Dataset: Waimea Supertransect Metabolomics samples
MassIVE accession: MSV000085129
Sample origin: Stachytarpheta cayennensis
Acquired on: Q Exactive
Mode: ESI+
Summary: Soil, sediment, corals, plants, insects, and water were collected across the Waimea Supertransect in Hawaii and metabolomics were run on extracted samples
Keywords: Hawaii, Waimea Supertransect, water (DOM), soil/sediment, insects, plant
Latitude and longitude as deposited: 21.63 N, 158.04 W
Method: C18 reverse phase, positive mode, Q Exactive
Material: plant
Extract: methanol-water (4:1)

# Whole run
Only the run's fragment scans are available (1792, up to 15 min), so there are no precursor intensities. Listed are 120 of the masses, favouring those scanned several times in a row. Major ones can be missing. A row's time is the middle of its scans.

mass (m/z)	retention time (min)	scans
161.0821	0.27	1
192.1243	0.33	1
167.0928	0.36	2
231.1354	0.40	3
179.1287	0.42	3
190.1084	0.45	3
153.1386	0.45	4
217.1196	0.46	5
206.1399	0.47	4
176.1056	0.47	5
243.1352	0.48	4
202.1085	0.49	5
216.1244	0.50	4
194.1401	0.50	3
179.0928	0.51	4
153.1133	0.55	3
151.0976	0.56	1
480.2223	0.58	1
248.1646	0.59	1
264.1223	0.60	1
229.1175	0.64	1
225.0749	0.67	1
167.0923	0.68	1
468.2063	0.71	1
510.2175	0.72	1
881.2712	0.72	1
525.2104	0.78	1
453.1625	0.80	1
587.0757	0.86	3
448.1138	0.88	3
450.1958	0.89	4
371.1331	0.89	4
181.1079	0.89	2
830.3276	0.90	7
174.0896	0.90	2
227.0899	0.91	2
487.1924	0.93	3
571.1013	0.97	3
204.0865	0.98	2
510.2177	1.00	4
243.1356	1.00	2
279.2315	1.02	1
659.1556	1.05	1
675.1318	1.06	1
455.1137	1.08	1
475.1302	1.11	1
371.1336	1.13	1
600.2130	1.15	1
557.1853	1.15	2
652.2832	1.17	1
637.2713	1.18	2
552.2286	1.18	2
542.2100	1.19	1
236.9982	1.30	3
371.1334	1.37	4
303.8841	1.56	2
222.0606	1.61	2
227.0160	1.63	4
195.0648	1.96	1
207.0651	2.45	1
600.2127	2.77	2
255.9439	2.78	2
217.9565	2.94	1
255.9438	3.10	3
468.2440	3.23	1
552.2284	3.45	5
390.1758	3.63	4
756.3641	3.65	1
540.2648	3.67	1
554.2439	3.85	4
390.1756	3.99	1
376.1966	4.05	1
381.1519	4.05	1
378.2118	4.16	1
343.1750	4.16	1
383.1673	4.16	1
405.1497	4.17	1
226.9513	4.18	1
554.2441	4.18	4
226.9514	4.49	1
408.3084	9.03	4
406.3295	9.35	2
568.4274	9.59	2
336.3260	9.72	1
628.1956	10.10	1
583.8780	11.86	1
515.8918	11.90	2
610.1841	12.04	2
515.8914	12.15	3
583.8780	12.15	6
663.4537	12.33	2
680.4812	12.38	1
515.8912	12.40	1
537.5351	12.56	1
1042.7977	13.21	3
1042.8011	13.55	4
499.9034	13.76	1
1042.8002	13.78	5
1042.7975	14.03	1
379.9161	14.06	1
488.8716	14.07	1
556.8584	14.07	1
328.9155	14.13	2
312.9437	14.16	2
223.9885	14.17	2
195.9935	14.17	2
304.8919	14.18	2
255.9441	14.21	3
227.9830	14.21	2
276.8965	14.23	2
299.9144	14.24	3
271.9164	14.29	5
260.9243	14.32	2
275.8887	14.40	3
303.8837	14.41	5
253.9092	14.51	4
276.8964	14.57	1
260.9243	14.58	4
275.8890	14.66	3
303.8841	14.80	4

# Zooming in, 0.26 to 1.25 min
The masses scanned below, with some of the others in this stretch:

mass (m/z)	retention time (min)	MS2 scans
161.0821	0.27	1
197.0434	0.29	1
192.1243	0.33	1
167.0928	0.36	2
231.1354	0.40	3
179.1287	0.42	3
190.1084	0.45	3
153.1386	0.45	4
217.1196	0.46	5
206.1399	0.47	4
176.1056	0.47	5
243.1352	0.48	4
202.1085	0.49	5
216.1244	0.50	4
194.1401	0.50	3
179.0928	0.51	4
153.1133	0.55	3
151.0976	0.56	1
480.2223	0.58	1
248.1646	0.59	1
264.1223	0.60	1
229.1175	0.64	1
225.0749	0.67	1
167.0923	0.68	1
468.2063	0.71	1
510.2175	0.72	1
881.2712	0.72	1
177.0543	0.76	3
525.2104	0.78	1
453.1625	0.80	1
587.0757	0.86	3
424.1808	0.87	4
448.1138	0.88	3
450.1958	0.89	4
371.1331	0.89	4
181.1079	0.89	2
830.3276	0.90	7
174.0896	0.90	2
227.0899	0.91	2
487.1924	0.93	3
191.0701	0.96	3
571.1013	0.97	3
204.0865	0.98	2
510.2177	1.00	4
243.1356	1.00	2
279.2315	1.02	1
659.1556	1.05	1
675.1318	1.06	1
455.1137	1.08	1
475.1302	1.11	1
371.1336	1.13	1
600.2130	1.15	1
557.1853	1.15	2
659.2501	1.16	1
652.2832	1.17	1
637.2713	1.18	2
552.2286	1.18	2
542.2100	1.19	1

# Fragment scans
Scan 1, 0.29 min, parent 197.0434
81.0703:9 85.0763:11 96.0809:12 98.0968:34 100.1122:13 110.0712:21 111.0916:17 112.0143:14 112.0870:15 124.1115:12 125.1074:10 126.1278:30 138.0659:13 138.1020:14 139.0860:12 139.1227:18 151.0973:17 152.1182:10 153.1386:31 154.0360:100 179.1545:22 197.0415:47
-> Formula: undetermined. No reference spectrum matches.

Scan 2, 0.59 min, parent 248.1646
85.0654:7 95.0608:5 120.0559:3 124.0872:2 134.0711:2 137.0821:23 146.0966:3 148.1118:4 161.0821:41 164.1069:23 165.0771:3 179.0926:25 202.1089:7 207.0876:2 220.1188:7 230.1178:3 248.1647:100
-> Ion formula probably C15H22NO2+.

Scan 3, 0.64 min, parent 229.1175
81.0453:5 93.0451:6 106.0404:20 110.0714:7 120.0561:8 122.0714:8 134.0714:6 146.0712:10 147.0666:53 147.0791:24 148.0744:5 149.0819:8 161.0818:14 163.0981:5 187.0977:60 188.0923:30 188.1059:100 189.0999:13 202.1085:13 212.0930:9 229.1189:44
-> By mass alone: 147.0666 C7H7N4+, 146.0712 C8H8N3+, 134.0714 C7H8N3+, 122.0714 C6H8N3+, 120.0561 C6H6N3+, 110.0714 C5H8N3+, 106.0404 C5H4N3+, 93.0451 C5H5N2+. Formula: undetermined. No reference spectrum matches.

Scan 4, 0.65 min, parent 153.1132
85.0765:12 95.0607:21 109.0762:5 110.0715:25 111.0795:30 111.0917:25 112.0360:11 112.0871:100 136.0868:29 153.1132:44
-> Ion formula probably C7H13N4+. This scan alone may not settle the call. Confidence 0.87.
Fragment ions: m/z 85.0765 C4H9N2+ (C3H4N2 lost); m/z 95.0607 C5H7N2+ (C2H6N2 lost); m/z 109.0762 C6H9N2+ (CH4N2 lost); m/z 110.0715 C5H8N3+ (C2H5N lost); m/z 111.0917 C6H11N2+ (CH2N2 lost); m/z 112.0871 C5H10N3+ (C2H3N lost); m/z 136.0868 C7H10N3+ (NH3 lost); m/z 153.1132 precursor

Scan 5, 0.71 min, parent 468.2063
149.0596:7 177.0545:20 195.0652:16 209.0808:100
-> Ion formula probably C19H34NO12+. This ion alone may not settle the call. Confidence 0.77.
Fragment ions: m/z 149.0596 C9H9O2+; m/z 177.0545 C10H9O3+; m/z 195.0652 C10H11O4+; m/z 209.0808 C11H13O4+

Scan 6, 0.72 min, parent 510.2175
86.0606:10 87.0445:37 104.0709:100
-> Ion formula probably C21H36NO13+. Confidence 0.51.
Fragment ions: m/z 86.0606 C4H8NO+; m/z 87.0445 C4H7O2+; m/z 104.0709 C4H10NO2+

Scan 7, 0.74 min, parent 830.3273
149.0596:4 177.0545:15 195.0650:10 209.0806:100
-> Ion formula probably C34H56NO22+. This ion alone may not settle the call. Confidence 0.62.
Fragment ions: m/z 149.0596 C9H9O2+; m/z 177.0545 C10H9O3+; m/z 195.0650 C10H11O4+; m/z 209.0806 C11H13O4+

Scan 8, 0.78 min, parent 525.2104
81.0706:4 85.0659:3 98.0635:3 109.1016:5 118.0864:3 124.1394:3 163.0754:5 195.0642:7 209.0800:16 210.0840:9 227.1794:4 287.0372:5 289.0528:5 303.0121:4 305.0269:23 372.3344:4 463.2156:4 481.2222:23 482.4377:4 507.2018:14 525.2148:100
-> Mass differences fit H2O to 507.2018, CO2 to 481.2222. By mass alone: 118.0864 C5H12NO2+, 109.1016 C8H13+, 81.0706 C6H9+. Formula: undetermined. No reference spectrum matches.

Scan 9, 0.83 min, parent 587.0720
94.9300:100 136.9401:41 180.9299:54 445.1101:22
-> Likely inorganic or metal-containing ion. Confidence 0.80.

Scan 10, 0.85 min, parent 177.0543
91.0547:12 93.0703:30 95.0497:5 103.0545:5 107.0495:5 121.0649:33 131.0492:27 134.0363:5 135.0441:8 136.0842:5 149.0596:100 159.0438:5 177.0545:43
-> Ion formula C10H9O3+; adduct and structure open. Confidence 1.00. Likely class: Benzofurans.
Fragment ions: m/z 91.0547 C7H7+ (C3H2O3 lost); m/z 93.0703 C7H9+ (C3O3 lost); m/z 95.0497 C6H7O+ (C4H2O2 lost); m/z 103.0545 C8H7+ (C2H2O3 lost); m/z 107.0495 C7H7O+ (C3H2O2 lost); m/z 121.0649 C8H9O+ (C2O2 lost); m/z 131.0492 C9H7O+ (CH2O2 lost); m/z 135.0441 C8H7O2+ (C2H2O lost); m/z 149.0596 C9H9O2+ (CO lost); m/z 159.0438 C10H7O2+ (H2O lost); m/z 177.0545 precursor

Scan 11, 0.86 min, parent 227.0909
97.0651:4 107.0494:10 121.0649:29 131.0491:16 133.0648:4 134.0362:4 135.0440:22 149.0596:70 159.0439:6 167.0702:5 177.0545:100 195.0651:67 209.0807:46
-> Likely formula C11H14O5 ([M+H]+, ion C11H15O5+). Confidence 0.99.
Fragment ions: m/z 97.0651 C6H9O+ (C5H6O4 lost); m/z 107.0494 C7H7O+ (C4H8O4 lost); m/z 121.0649 C8H9O+ (C3H6O4 lost); m/z 131.0491 C9H7O+; m/z 133.0648 C9H9O+ (C2H6O4 lost); m/z 135.0440 C8H7O2+ (C3H8O3 lost); m/z 149.0596 C9H9O2+ (C2H6O3 lost); m/z 159.0439 C10H7O2+; m/z 167.0702 C9H11O3+ (C2H4O2 lost); m/z 177.0545 C10H9O3+; m/z 195.0651 C10H11O4+ (CH4O lost); m/z 209.0807 C11H13O4+ (H2O lost)

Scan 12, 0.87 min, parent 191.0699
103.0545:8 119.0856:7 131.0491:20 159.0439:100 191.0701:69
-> Ion formula C11H11O3+; adduct and structure open. Confidence 1.00.
Fragment ions: m/z 103.0545 C8H7+ (C3H4O3 lost); m/z 119.0856 C9H11+ (C2O3 lost); m/z 131.0491 C9H7O+ (C2H4O2 lost); m/z 159.0439 C10H7O2+ (CH4O lost); m/z 191.0701 precursor

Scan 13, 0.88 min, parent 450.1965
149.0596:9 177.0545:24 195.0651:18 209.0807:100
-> Likely formula C19H28O11 ([M+NH4]+, ion C19H32NO11+). Confidence 0.94. Likely class: Prenol lipids.
Fragment ions: m/z 149.0596 C9H9O2+; m/z 177.0545 C10H9O3+; m/z 195.0651 C10H11O4+; m/z 209.0807 C11H13O4+

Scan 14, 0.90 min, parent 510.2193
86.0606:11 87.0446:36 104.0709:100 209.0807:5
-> Ion formula probably C21H36NO13+. Confidence 0.51.
Fragment ions: m/z 86.0606 C4H8NO+; m/z 87.0446 C4H7O2+; m/z 104.0709 C4H10NO2+; m/z 209.0807 C11H13O4+

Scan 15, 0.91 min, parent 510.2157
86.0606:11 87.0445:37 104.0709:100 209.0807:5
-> Ion formula probably C21H36NO13+. Confidence 0.51.
Fragment ions: m/z 86.0606 C4H8NO+; m/z 87.0445 C4H7O2+; m/z 104.0709 C4H10NO2+; m/z 209.0807 C11H13O4+

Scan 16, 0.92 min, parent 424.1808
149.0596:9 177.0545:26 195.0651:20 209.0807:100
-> Likely formula C17H26O11 ([M+NH4]+, ion C17H30NO11+). Confidence 0.99. Likely class: Prenol lipids.
Fragment ions: m/z 149.0596 C9H9O2+; m/z 177.0545 C10H9O3+; m/z 195.0651 C10H11O4+; m/z 209.0807 C11H13O4+
Ranked candidates for C17H26O11 [M+NH4]+: Ipolamiide, COC(=O)C1=COC(OC2OC(CO)C(O)C(O)C2O)C2C(C)(O)CCC12O (0.29); 5,9-epi-penstemoside, COC(=O)C1=COC(OC2OC(CO)C(O)C(O)C2O)C2C(C)CC(O)C12O (0.06); Shanzhiside methyl ester, COC(=O)C1=COC(OC2OC(CO)C(O)C(O)C2O)C2C1C(O)CC2(C)O (0.06); none of these (0.59)

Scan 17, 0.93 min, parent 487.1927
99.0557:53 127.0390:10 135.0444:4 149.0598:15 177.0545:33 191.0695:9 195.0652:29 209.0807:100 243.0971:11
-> By mass alone: 127.0390 C6H7O3+, 99.0557 C4H7N2O+. Formula: undetermined. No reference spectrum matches.

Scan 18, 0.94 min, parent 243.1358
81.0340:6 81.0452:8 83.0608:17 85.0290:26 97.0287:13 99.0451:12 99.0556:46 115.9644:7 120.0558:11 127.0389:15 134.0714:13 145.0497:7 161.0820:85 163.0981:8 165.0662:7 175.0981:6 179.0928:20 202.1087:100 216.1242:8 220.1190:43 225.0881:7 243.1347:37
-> Ion formula probably C12H15N6+. This ion alone may not settle the call. Confidence 0.80.
Fragment ions: m/z 81.0452 C4H5N2+ (C8H10N4 lost); m/z 83.0608 C4H7N2+ (C8H8N4 lost); m/z 120.0558 C6H6N3+ (C6H9N3 lost); m/z 134.0714 C7H8N3+ (C5H7N3 lost); m/z 161.0820 C8H9N4+ (C4H6N2 lost); m/z 163.0981 C8H11N4+ (C4H4N2 lost); m/z 175.0981 C9H11N4+ (C3H4N2 lost); m/z 202.1087 C10H12N5+ (C2H3N lost); m/z 216.1242 C11H14N5+ (HCN lost); m/z 243.1347 precursor

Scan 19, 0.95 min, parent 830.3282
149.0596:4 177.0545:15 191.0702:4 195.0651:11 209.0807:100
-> Likely formula C17H26O11 ([2M+NH4]+, ion C34H56NO22+). This ion alone may not settle the call. Confidence 0.80.
Fragment ions: m/z 149.0596 C9H9O2+; m/z 177.0545 C10H9O3+; m/z 191.0702 C11H11O3+; m/z 195.0651 C10H11O4+; m/z 209.0807 C11H13O4+

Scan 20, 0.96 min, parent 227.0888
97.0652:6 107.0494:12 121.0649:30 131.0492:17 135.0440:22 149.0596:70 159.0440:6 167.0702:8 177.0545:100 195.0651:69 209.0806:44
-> By mass alone: 97.0652 C6H9O+. Formula: undetermined. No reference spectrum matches.

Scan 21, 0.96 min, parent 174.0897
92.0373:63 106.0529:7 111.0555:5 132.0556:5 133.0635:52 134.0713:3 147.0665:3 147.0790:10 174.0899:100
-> Mass differences fit HCN to 147.0790. By mass alone: 132.0556 C7H6N3+. Formula: undetermined. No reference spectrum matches.

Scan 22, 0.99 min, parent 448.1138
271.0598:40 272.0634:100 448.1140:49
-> Ranked ion formulas (unconfirmed): C23H18N3O7+, score 0.48. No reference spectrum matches.

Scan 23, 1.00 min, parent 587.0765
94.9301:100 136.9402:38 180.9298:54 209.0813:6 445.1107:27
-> Likely inorganic or metal-containing ion. Confidence 0.80.

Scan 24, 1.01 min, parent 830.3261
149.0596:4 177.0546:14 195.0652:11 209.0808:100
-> Likely formula C17H26O11 ([2M+NH4]+, ion C34H56NO22+). This ion alone may not settle the call. Confidence 0.80.
Fragment ions: m/z 149.0596 C9H9O2+; m/z 177.0546 C10H9O3+; m/z 195.0652 C10H11O4+; m/z 209.0808 C11H13O4+

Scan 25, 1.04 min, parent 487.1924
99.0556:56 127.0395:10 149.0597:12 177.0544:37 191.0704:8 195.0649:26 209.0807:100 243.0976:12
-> By mass alone: 127.0395 C6H7O3+, 99.0556 C4H7N2O+. Formula: undetermined. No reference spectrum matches.

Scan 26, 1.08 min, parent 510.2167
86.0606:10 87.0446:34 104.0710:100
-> Ion formula probably C21H36NO13+. Confidence 0.51.
Fragment ions: m/z 86.0606 C4H8NO+; m/z 87.0446 C4H7O2+; m/z 104.0710 C4H10NO2+

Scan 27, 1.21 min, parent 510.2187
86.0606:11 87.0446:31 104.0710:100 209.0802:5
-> Ion formula probably C21H36NO13+. Confidence 0.51.
Fragment ions: m/z 86.0606 C4H8NO+; m/z 87.0446 C4H7O2+; m/z 104.0710 C4H10NO2+

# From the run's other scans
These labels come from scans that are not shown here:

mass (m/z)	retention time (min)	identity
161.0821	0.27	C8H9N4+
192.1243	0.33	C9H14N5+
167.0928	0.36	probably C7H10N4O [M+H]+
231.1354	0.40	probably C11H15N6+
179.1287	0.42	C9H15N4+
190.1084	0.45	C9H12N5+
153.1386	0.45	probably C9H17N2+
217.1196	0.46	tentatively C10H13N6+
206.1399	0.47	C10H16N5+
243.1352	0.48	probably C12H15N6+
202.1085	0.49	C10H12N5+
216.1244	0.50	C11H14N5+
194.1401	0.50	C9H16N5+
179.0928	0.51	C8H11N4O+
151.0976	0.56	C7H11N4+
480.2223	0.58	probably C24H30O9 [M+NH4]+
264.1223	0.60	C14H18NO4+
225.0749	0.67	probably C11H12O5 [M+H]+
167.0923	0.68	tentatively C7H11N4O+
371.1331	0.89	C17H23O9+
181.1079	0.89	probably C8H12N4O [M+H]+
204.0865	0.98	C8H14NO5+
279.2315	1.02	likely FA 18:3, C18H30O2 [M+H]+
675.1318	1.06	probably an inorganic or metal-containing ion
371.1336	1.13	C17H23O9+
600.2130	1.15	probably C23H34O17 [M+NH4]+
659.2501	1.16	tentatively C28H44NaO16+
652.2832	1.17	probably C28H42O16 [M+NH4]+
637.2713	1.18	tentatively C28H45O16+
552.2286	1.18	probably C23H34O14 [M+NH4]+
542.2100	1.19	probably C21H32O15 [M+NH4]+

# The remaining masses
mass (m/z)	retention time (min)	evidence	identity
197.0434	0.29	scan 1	unknown
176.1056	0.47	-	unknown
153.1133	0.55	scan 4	tentatively C7H13N4+
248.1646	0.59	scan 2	tentatively C15H22NO2+
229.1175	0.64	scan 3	unknown
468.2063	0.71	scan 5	tentatively C19H34NO12+
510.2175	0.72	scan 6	tentatively C21H36NO13+
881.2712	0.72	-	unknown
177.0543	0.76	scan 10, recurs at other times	C10H9O3+ (perhaps background, or a peak's tail)
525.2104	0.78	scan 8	unknown
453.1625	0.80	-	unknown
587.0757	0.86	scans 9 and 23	probably an inorganic or metal-containing ion
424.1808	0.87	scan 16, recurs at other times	probably C17H26O11 [M+NH4]+ (perhaps background, or a peak's tail)
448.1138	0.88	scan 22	unknown
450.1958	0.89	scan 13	probably C19H28O11 [M+NH4]+
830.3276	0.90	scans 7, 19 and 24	probably C17H26O11 [2M+NH4]+
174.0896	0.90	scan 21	unknown
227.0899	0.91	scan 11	probably C11H14O5 [M+H]+
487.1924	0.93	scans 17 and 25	unknown
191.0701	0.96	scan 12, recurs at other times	C11H11O3+ (perhaps background, or a peak's tail)
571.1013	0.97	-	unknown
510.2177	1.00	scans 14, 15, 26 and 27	tentatively C21H36NO13+
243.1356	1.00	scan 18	tentatively C12H15N6+
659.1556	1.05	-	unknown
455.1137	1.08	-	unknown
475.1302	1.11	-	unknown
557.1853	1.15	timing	probably [M+Na]+ of the molecule that gives 552.2286 (C23H34O14)

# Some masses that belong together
- At 1.18 min, 2 masses probably come from one molecule, C23H34O14: 552.2286 [M+NH4]+ and 557.1853 [M+Na]+.